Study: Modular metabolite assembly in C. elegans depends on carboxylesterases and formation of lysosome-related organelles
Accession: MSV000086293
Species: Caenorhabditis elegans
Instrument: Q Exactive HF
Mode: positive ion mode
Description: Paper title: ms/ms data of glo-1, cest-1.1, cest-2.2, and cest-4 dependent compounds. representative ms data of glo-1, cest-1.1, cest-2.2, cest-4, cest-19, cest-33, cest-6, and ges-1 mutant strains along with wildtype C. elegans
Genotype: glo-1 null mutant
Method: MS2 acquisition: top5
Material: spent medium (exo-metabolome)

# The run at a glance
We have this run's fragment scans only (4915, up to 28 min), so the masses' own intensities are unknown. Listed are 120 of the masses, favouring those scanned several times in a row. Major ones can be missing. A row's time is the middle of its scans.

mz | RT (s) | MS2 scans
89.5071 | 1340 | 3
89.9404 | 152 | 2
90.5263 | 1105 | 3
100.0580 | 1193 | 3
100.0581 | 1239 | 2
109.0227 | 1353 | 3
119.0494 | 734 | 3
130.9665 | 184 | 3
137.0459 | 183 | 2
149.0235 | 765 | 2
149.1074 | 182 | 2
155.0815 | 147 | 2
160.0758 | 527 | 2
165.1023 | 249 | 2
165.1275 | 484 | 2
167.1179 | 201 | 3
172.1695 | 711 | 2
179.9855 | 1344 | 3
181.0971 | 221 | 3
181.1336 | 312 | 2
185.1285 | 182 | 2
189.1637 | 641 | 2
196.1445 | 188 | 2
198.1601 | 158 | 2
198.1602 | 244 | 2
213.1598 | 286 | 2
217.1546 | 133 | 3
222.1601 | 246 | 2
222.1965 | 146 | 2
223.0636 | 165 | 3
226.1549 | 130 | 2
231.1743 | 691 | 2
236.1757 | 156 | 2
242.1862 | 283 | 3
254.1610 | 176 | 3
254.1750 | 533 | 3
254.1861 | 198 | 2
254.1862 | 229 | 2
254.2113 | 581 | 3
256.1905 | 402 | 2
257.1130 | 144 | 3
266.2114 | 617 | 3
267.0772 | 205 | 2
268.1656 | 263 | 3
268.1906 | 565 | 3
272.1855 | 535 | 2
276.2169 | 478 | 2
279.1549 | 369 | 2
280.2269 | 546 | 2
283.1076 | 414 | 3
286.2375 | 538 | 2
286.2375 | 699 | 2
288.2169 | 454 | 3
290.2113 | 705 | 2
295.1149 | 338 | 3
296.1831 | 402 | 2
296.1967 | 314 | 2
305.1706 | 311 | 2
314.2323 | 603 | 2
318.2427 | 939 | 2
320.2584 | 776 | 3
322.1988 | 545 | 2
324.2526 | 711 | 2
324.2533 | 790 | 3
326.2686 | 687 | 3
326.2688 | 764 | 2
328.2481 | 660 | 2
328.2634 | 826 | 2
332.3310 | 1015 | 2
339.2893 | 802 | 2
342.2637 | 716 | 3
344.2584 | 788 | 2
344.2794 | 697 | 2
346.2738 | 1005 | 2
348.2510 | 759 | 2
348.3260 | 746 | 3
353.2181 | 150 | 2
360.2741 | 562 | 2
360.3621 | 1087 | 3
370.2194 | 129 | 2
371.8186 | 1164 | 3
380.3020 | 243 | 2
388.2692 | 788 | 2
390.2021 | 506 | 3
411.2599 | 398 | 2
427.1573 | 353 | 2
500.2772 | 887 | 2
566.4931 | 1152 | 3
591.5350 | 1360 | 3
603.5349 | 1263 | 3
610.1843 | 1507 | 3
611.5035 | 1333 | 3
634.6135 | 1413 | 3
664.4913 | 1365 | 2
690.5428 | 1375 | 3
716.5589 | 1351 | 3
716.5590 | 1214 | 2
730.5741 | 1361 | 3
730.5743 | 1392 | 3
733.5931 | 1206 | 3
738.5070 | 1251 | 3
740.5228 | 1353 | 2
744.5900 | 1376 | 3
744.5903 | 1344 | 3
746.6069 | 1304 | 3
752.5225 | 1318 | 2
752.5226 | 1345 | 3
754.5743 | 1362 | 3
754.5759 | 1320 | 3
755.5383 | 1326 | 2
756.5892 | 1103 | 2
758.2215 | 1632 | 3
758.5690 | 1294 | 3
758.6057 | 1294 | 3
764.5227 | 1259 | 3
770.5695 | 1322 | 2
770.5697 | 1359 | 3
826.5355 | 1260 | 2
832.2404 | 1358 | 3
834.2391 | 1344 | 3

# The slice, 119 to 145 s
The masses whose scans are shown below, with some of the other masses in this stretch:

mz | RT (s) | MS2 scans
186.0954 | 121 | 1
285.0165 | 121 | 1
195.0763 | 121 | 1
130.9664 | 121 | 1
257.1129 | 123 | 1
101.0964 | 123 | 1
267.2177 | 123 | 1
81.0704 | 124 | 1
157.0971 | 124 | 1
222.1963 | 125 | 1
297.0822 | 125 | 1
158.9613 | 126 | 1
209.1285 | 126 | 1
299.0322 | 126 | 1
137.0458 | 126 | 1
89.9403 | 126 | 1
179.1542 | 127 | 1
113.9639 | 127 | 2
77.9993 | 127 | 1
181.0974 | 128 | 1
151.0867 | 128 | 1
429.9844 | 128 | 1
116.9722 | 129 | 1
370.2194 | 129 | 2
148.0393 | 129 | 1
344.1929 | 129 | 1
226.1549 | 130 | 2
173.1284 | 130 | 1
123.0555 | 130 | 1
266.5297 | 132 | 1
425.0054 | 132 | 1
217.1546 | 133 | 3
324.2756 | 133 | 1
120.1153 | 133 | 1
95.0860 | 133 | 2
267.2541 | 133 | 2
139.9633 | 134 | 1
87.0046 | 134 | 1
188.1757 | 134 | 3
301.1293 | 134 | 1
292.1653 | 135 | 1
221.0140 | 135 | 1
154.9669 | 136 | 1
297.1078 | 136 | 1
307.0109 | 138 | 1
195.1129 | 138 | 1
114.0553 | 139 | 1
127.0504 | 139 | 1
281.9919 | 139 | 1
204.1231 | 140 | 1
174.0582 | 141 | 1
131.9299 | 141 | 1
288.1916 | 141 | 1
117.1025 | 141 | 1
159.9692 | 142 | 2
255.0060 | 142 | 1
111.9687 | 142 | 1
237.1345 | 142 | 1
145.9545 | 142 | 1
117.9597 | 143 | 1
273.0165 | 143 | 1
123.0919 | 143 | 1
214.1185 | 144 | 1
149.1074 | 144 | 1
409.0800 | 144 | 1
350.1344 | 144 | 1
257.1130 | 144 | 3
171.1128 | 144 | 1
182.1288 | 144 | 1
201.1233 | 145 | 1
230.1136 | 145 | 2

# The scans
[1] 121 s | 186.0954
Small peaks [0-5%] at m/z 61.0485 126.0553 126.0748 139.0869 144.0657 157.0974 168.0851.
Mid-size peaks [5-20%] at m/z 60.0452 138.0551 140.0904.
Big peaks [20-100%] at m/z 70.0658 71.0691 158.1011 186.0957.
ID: Ion formula C8H13N2O3+; adduct and structure open. What was isolated is the M+1 isotope of that ion.

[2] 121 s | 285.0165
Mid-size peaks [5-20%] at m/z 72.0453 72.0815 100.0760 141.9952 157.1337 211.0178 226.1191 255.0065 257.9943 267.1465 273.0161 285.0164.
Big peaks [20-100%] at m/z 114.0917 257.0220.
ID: Mass differences fit CO to 257.0220, CH2O to 255.0065. Small ions: 72.0815 C4H10N+.

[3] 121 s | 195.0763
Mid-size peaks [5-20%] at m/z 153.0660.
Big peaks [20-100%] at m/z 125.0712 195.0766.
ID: [M+H-H2O]+ of C9H12N2O4; a weak lead is O=C(O)CC1NC(=O)C2CCCN2C1=O or something close to it.
Fragment ions:
125.0712 C6H9N2O+ (C3H2O2 lost)
153.0660 C7H9N2O2+ (C2H2O lost)
195.0766 C9H11N2O3+ (precursor)

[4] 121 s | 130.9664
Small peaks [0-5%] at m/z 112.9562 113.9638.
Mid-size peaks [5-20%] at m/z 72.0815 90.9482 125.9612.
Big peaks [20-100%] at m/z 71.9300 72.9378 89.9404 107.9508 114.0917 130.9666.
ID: Reads as inorganic or metal-containing ion.

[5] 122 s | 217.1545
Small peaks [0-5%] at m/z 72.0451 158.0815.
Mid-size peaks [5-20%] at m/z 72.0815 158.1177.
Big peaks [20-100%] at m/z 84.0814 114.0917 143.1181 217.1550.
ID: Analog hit: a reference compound | CC(=O)NCCCCNCC(O)C(O)CO | [M+H]+ | delta -18.0106 | -H2O. Ion formula C10H21N2O3+. Probably water lost: an anhydro form, or an in-source dehydration ion of the same compound; the site is not known. The link is tentative.
Fragment ions:
72.0451 C3H6NO+
72.0815 C4H10N+
84.0814 C5H10N+
114.0917 C6H12NO+
143.1181 C7H15N2O+ (C3H6O2 lost)
158.1177 C8H16NO2+ (C2H5NO lost)
217.1550 C10H21N2O3+ (precursor)

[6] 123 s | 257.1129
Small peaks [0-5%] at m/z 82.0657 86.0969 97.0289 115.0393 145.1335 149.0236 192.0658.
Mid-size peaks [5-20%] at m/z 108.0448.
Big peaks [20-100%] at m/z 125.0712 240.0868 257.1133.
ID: Tentatively 1-(beta-Ribofuranosyl)-1,4-dihydronicotinamide, NC(=O)C1=CN(C2OC(CO)C(O)C2O)C=CC1 (C11H16N2O5, [M+H]+).
Possible structures for C11H16N2O5 [M+H]+ (probability):
1-(beta-Ribofuranosyl)-1,4-dihydronicotinamide, NC(=O)C1=CN(C2OC(CO)C(O)C2O)C=CC1, p=58%
NC(=O)C1=CN(C2(O)COC(CO)C2O)C=CC1, p=3%
not listed, p=39%
Fragment ions:
82.0657 C5H8N+
86.0969 C5H12N+
97.0289 C5H5O2+
108.0448 C6H6NO+
125.0712 C6H9N2O+
149.0236 C8H5O3+
240.0868 C11H14NO5+ (NH3 lost)
257.1133 C11H17N2O5+ (precursor)

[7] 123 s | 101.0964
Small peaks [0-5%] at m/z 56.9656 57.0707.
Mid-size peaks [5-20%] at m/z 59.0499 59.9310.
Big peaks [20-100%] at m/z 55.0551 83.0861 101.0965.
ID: Likely formula C6H12O ([M+H]+, ion C6H13O+).
Fragment ions:
55.0551 C4H7+ (C2H6O lost)
57.0707 C4H9+ (C2H4O lost)
59.0499 C3H7O+ (C3H6 lost)
83.0861 C6H11+ (H2O lost)
101.0965 C6H13O+ (precursor)

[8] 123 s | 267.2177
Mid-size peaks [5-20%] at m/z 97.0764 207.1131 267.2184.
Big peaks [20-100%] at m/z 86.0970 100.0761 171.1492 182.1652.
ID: Small ions: 100.0761 C5H10NO+, 97.0764 C5H9N2+, 86.0970 C5H12N+.

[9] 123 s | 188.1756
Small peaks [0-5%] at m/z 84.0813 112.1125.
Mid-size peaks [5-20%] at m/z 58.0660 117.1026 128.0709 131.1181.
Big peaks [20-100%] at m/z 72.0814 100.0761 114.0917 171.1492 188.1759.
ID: Best structure, with high confidence: N8-Acetylspermidine, CC(=O)NCCCCNCCCN (C9H21N3O, [M+H]+). Likely class: Carboximidic acids and derivatives.
Possible structures for C9H21N3O [M+H]+ (probability):
N8-Acetylspermidine, CC(=O)NCCCCNCCCN, p=95%
not listed, p=5%
Fragment ions:
58.0660 C3H8N+
72.0814 C4H10N+
100.0761 C5H10NO+ from *CCCNC(C)=O
112.1125 C7H14N+ (C2H8N2O lost)
114.0917 C6H12NO+ from *CCCCNC(C)=O
117.1026 C5H13N2O+ (C4H9N lost)
131.1181 C6H15N2O+ from *NCCCCNC(C)=O
171.1492 C9H19N2O+ (NH3 lost)
188.1759 C9H22N3O+ (precursor)

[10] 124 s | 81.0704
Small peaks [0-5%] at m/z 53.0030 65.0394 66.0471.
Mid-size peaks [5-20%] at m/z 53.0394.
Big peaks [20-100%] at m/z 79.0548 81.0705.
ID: Mass differences fit C2H4 to 53.0394. Small ions: 79.0548 C6H7+.

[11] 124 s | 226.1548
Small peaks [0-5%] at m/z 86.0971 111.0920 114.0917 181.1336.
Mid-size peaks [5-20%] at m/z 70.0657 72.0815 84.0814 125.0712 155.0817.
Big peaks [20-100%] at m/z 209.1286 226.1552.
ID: Likely formula C11H19N3O2 ([M+H]+, ion C11H20N3O2+). Likely class: Carboxylic acids and derivatives.
Possible structures for C11H19N3O2 [M+H]+ (probability):
NCCCCC1NC(=O)C2CCCN2C1=O, p=40%
not listed, p=60%
Fragment ions:
70.0657 C4H8N+
72.0815 C4H10N+
84.0814 C5H10N+
86.0971 C5H12N+
125.0712 C6H9N2O+
155.0817 C7H11N2O2+ (C4H9N lost)
181.1336 C10H17N2O+ (CH3NO lost)
209.1286 C11H17N2O2+ (NH3 lost)
226.1552 C11H20N3O2+ (precursor)

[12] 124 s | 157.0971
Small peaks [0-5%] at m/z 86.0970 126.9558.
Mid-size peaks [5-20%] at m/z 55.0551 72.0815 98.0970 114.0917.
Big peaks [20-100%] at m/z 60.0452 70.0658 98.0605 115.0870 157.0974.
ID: Ion formula C7H13N2O2+; adduct and structure open.
Fragment ions:
55.0551 C4H7+
60.0452 C2H6NO+ (C5H7NO lost)
70.0658 C4H8N+ (C3H5NO2 lost)
72.0815 C4H10N+ (C3H3NO2 lost)
98.0605 C5H8NO+ (C2H5NO lost)
98.0970 C6H12N+ (CHNO2 lost)
114.0917 C6H12NO+ (HNCO lost)
115.0870 C5H11N2O+ (C2H2O lost)
157.0974 C7H13N2O2+ (precursor)

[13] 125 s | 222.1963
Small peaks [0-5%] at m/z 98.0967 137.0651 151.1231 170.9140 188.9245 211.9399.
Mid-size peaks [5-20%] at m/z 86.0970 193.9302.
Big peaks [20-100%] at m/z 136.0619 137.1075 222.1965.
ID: Tentative composition C13H24N3+. This spectrum alone may not be enough to confirm it.
Fragment ions:
86.0970 C5H12N+
98.0967 C6H12N+
137.1075 C8H13N2+ (C5H11N lost)
222.1965 C13H24N3+ (precursor)

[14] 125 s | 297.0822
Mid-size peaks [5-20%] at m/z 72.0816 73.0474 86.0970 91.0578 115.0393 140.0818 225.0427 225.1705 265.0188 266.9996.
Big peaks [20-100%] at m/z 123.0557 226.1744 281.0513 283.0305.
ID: Reads as metal adduct ion.

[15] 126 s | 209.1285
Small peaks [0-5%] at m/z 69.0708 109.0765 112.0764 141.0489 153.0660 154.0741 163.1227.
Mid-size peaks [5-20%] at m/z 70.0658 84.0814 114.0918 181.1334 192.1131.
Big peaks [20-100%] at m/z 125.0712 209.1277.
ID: Ranked ion formulas (unconfirmed): C11H17N2O2+ 0.88. Top candidate: [M+H]+ of C11H16N2O2. If C11H17N2O2+: fragment formulas: 181.1334 C10H17N2O+, 153.0660 C7H9N2O2+, 125.0712 C6H9N2O+, 114.0918 C6H12NO+, 112.0764 C6H10NO+, 109.0765 C6H9N2+, 84.0814 C5H10N+, 70.0658 C4H8N+, 69.0708 C5H9+. Mass differences fit CO to 181.1334.

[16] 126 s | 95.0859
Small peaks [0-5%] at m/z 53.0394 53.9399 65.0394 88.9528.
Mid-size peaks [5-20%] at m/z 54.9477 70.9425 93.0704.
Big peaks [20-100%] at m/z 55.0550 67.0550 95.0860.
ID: Ion formula C7H11+; adduct and structure open.
Possible structures for C7H12O [M+H-H2O]+ (probability):
2E,4Z-Heptadien-1-ol, CCC=CC=CCO, p=13%
not listed, p=87%
Fragment ions:
53.0394 C4H5+ (C3H6 lost)
55.0550 C4H7+ (C3H4 lost)
65.0394 C5H5+ (C2H6 lost)
67.0550 C5H7+ (C2H4 lost)
95.0860 C7H11+ (precursor)

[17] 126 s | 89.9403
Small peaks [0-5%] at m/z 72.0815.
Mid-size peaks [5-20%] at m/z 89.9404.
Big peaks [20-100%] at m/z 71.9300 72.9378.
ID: Reads as inorganic or metal-containing ion.

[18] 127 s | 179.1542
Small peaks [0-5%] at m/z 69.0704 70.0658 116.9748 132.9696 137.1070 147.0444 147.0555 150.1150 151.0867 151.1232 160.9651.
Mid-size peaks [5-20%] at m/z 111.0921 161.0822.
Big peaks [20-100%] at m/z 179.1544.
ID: Likely formula C11H18N2 ([M+H]+, ion C11H19N2+).
Fragment ions:
69.0704 C5H9+
70.0658 C4H8N+
111.0921 C6H11N2+ (C5H8 lost)
137.1070 C8H13N2+ (C3H6 lost)
150.1150 C9H14N2+•
151.1232 C9H15N2+ (C2H4 lost)
179.1544 C11H19N2+ (precursor)

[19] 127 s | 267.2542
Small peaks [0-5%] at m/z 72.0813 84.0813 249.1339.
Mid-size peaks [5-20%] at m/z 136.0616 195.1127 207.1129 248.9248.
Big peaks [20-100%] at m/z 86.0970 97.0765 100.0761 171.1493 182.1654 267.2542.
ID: Small ions: 97.0765 C5H9N2+, 86.0970 C5H12N+.

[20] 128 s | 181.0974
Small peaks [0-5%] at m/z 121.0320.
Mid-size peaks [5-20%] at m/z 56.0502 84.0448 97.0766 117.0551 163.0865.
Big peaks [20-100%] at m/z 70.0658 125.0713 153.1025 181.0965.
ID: Ion formula C9H13N2O2+; adduct and structure open.
Fragment ions:
56.0502 C3H6N+
70.0658 C4H8N+
84.0448 C4H6NO+ (C5H7NO lost)
97.0766 C5H9N2+ (C4H4O2 lost)
125.0713 C6H9N2O+ (C3H4O lost)
153.1025 C8H13N2O+ (CO lost)
163.0865 C9H11N2O+ (H2O lost)
181.0965 C9H13N2O2+ (precursor)

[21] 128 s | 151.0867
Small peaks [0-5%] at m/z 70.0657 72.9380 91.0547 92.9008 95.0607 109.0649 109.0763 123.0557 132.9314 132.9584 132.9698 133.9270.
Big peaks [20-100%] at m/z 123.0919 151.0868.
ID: Likely formula C8H10N2O ([M+H]+, ion C8H11N2O+).
Fragment ions:
70.0657 C4H8N+ (C4H3NO lost)
91.0547 C7H7+ (CH4N2O lost)
95.0607 C5H7N2+ (C3H4O lost)
109.0649 C7H9O+ (CH2N2 lost)
109.0763 C6H9N2+ (C2H2O lost)
123.0557 C6H7N2O+ (C2H4 lost)
123.0919 C7H11N2+ (CO lost)
151.0868 C8H11N2O+ (precursor)

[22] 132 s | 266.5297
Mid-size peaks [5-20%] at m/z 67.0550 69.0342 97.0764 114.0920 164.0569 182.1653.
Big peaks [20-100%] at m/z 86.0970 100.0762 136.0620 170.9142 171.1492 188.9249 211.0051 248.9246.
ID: Unassigned.

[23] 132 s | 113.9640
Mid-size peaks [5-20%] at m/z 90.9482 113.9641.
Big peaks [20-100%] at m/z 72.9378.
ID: Reads as inorganic or metal-containing ion.

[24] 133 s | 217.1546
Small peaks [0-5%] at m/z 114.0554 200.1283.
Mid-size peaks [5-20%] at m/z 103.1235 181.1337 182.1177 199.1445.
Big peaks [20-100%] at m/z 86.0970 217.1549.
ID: Likely formula C10H20N2O3 ([M+H]+, ion C10H21N2O3+).
Possible structures for C10H20N2O3 [M+H]+ (probability):
5-(5-aminopentylamino)-5-oxopentanoic acid, NCCCCCNC(=O)CCCC(=O)O (in silico), p=19%
not listed, p=81%
Fragment ions:
86.0970 C5H12N+
103.1235 C5H15N2+
181.1337 C10H17N2O+ (2 H2O lost)
182.1177 C10H16NO2+ (H2O + NH3 lost)
199.1445 C10H19N2O2+ (H2O lost)
200.1283 C10H18NO3+ (NH3 lost)
217.1549 C10H21N2O3+ (precursor)

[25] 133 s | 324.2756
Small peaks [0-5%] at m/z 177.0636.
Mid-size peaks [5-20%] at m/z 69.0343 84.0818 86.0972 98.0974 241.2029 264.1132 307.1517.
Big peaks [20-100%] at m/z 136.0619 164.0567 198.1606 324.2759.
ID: Small ions: 86.0972 C5H12N+, 69.0343 C4H5O+.

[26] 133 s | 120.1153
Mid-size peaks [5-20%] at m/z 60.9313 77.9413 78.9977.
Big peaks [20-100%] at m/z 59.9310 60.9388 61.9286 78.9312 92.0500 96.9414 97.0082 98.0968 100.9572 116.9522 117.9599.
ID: Unknown.

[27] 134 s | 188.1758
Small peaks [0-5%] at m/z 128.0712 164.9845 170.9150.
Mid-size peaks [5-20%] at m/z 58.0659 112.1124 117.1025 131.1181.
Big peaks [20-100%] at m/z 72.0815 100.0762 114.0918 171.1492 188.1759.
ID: Best structure, with high confidence: N8-Acetylspermidine, CC(=O)NCCCCNCCCN (C9H21N3O, [M+H]+). Likely class: Carboximidic acids and derivatives.
Possible structures for C9H21N3O [M+H]+ (probability):
N8-Acetylspermidine, CC(=O)NCCCCNCCCN, p=94%
not listed, p=6%
Fragment ions:
58.0659 C3H8N+
72.0815 C4H10N+
100.0762 C5H10NO+ from *CCCNC(C)=O
112.1124 C7H14N+ (C2H8N2O lost)
114.0918 C6H12NO+ from *CCCCNC(C)=O
117.1025 C5H13N2O+ (C4H9N lost)
131.1181 C6H15N2O+ from *NCCCCNC(C)=O
171.1492 C9H19N2O+ (NH3 lost)
188.1759 C9H22N3O+ (precursor)

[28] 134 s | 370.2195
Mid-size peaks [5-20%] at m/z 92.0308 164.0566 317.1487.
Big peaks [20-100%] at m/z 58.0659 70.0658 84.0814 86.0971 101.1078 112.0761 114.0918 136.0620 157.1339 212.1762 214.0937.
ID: Small ions: 157.1339 C8H17N2O+, 136.0620 C5H6N5+, 114.0918 C6H12NO+, 112.0761 C6H10NO+, 101.1078 C5H13N2+, 86.0971 C5H12N+, 84.0814 C5H10N+, 70.0658 C4H8N+.

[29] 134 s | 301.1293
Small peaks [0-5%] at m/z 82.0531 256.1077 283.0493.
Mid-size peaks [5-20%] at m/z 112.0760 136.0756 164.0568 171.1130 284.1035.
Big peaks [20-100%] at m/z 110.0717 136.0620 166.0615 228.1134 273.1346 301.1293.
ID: Ion formula C15H17N4O3+; adduct and structure open. Likely class: Carboxylic acids and derivatives.
Possible structures (probability):
YH dipeptide, NC(Cc1ccc(O)cc1)C(=O)NC(Cc1cnc[nH]1)C(=O)O as [M+H-H2O]+, p=24%
histidyltyrosine, NC(Cc1cnc[nH]1)C(=O)NC(Cc1ccc(O)cc1)C(=O)O as [M+H-H2O]+, p=5%
O=C1NC(Cc2cnc[nH]2)C(=O)NC1Cc1ccc(O)cc1 as [M+H]+ (in silico), p=3%
not listed, p=68%
Fragment ions:
110.0717 C5H8N3+
136.0756 C8H10NO+
166.0615 C7H8N3O2+
228.1134 C13H14N3O+ (C2H3NO2 lost)
284.1035 C15H14N3O3+ (NH3 lost)
301.1293 C15H17N4O3+ (precursor)

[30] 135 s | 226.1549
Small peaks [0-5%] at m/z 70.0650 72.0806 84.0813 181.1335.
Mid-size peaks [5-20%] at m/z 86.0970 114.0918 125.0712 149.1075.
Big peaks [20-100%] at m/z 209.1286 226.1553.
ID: Likely formula C11H19N3O2 ([M+H]+, ion C11H20N3O2+). Likely class: Carboxylic acids and derivatives.
Possible structures for C11H19N3O2 [M+H]+ (probability):
NCCCCC1NC(=O)C2CCCN2C1=O, p=40%
not listed, p=60%
Fragment ions:
70.0650 C4H8N+
72.0806 C4H10N+
84.0813 C5H10N+
86.0970 C5H12N+
114.0918 C6H12NO+
125.0712 C6H9N2O+
149.1075 C9H13N2+ (C2H7NO2 lost)
181.1335 C10H17N2O+ (CH3NO lost)
209.1286 C11H17N2O2+ (NH3 lost)
226.1553 C11H20N3O2+ (precursor)

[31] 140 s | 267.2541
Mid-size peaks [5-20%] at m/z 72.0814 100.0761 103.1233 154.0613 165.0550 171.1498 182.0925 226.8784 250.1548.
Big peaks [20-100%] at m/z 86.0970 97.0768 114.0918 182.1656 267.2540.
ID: Small ions: 103.1233 C5H15N2+, 97.0768 C5H9N2+, 86.0970 C5H12N+, 72.0814 C4H10N+.

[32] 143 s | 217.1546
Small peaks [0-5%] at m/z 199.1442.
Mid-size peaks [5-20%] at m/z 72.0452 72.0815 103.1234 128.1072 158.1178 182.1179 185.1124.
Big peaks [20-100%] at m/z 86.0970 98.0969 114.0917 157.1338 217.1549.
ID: Likely formula C10H20N2O3 ([M+H]+, ion C10H21N2O3+). Likely class: Carboxylic acids and derivatives.
Fragment ions:
72.0452 C3H6NO+
72.0815 C4H10N+
86.0970 C5H12N+
98.0969 C6H12N+
103.1234 C5H15N2+
114.0917 C6H12NO+
128.1072 C7H14NO+ (C3H7NO2 lost)
157.1338 C8H17N2O+ (C2H4O2 lost)
158.1178 C8H16NO2+ (C2H5NO lost)
182.1179 C10H16NO2+ (H2O + NH3 lost)
217.1549 C10H21N2O3+ (precursor)

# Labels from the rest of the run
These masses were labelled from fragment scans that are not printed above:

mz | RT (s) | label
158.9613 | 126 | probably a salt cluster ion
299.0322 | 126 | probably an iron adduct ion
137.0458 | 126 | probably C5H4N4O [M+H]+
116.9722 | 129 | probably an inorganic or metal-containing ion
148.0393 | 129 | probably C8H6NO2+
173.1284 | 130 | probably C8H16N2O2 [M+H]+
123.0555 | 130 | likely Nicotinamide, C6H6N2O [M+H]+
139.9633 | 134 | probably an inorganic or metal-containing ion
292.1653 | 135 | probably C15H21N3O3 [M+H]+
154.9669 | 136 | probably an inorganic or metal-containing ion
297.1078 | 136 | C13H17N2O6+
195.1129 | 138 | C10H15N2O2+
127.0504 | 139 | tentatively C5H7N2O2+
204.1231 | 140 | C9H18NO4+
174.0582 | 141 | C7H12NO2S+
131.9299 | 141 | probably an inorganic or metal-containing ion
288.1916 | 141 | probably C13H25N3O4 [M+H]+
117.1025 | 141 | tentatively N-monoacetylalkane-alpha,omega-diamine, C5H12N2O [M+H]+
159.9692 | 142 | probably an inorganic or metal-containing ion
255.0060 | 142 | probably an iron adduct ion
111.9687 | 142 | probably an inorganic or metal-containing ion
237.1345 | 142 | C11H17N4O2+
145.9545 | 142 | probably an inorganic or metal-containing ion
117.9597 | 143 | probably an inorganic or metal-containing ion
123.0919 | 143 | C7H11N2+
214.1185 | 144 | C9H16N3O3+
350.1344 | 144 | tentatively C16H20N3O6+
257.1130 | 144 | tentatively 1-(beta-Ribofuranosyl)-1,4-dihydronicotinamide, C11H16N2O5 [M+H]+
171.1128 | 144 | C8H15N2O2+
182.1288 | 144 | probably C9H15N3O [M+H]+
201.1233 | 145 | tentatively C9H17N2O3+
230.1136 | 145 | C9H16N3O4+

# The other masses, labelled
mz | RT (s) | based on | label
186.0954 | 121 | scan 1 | perhaps an isotope peak of C8H13N2O3+
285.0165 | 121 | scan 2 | not assigned
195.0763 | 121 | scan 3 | tentatively O=C(O)CC1NC(=O)C2CCCN2C1=O or an isomer, C9H12N2O4 [M+H-H2O]+
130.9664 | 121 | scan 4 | probably an inorganic or metal-containing ion
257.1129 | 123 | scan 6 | tentatively 1-(beta-Ribofuranosyl)-1,4-dihydronicotinamide, C11H16N2O5 [M+H]+
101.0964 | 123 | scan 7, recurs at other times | probably C6H12O [M+H]+ (perhaps background, or a peak's tail)
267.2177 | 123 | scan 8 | not assigned
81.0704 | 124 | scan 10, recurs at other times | not assigned (perhaps background, or a peak's tail)
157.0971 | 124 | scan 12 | C7H13N2O2+
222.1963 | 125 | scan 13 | tentatively C13H24N3+
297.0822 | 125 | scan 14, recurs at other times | probably a metal adduct ion (perhaps background, or a peak's tail)
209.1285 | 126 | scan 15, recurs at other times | not assigned (perhaps background, or a peak's tail)
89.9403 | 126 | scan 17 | probably an inorganic or metal-containing ion
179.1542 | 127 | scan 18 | probably C11H18N2 [M+H]+
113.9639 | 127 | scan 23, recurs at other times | probably an inorganic or metal-containing ion (perhaps background, or a peak's tail)
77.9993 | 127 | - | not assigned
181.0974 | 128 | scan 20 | C9H13N2O2+
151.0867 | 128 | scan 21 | probably C8H10N2O [M+H]+
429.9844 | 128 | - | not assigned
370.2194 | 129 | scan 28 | not assigned
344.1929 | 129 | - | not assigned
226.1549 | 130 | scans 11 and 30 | probably C11H19N3O2 [M+H]+
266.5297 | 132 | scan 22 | not assigned
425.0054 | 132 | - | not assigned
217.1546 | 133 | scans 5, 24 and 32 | probably C10H20N2O3 [M+H]+
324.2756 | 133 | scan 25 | not assigned
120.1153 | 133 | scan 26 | not assigned
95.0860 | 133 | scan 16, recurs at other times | C7H11+ (perhaps background, or a peak's tail)
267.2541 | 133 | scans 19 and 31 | not assigned
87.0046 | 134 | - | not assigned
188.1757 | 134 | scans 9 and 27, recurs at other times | N8-Acetylspermidine, C9H21N3O [M+H]+ (perhaps background, or a peak's tail)
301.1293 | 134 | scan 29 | C15H17N4O3+
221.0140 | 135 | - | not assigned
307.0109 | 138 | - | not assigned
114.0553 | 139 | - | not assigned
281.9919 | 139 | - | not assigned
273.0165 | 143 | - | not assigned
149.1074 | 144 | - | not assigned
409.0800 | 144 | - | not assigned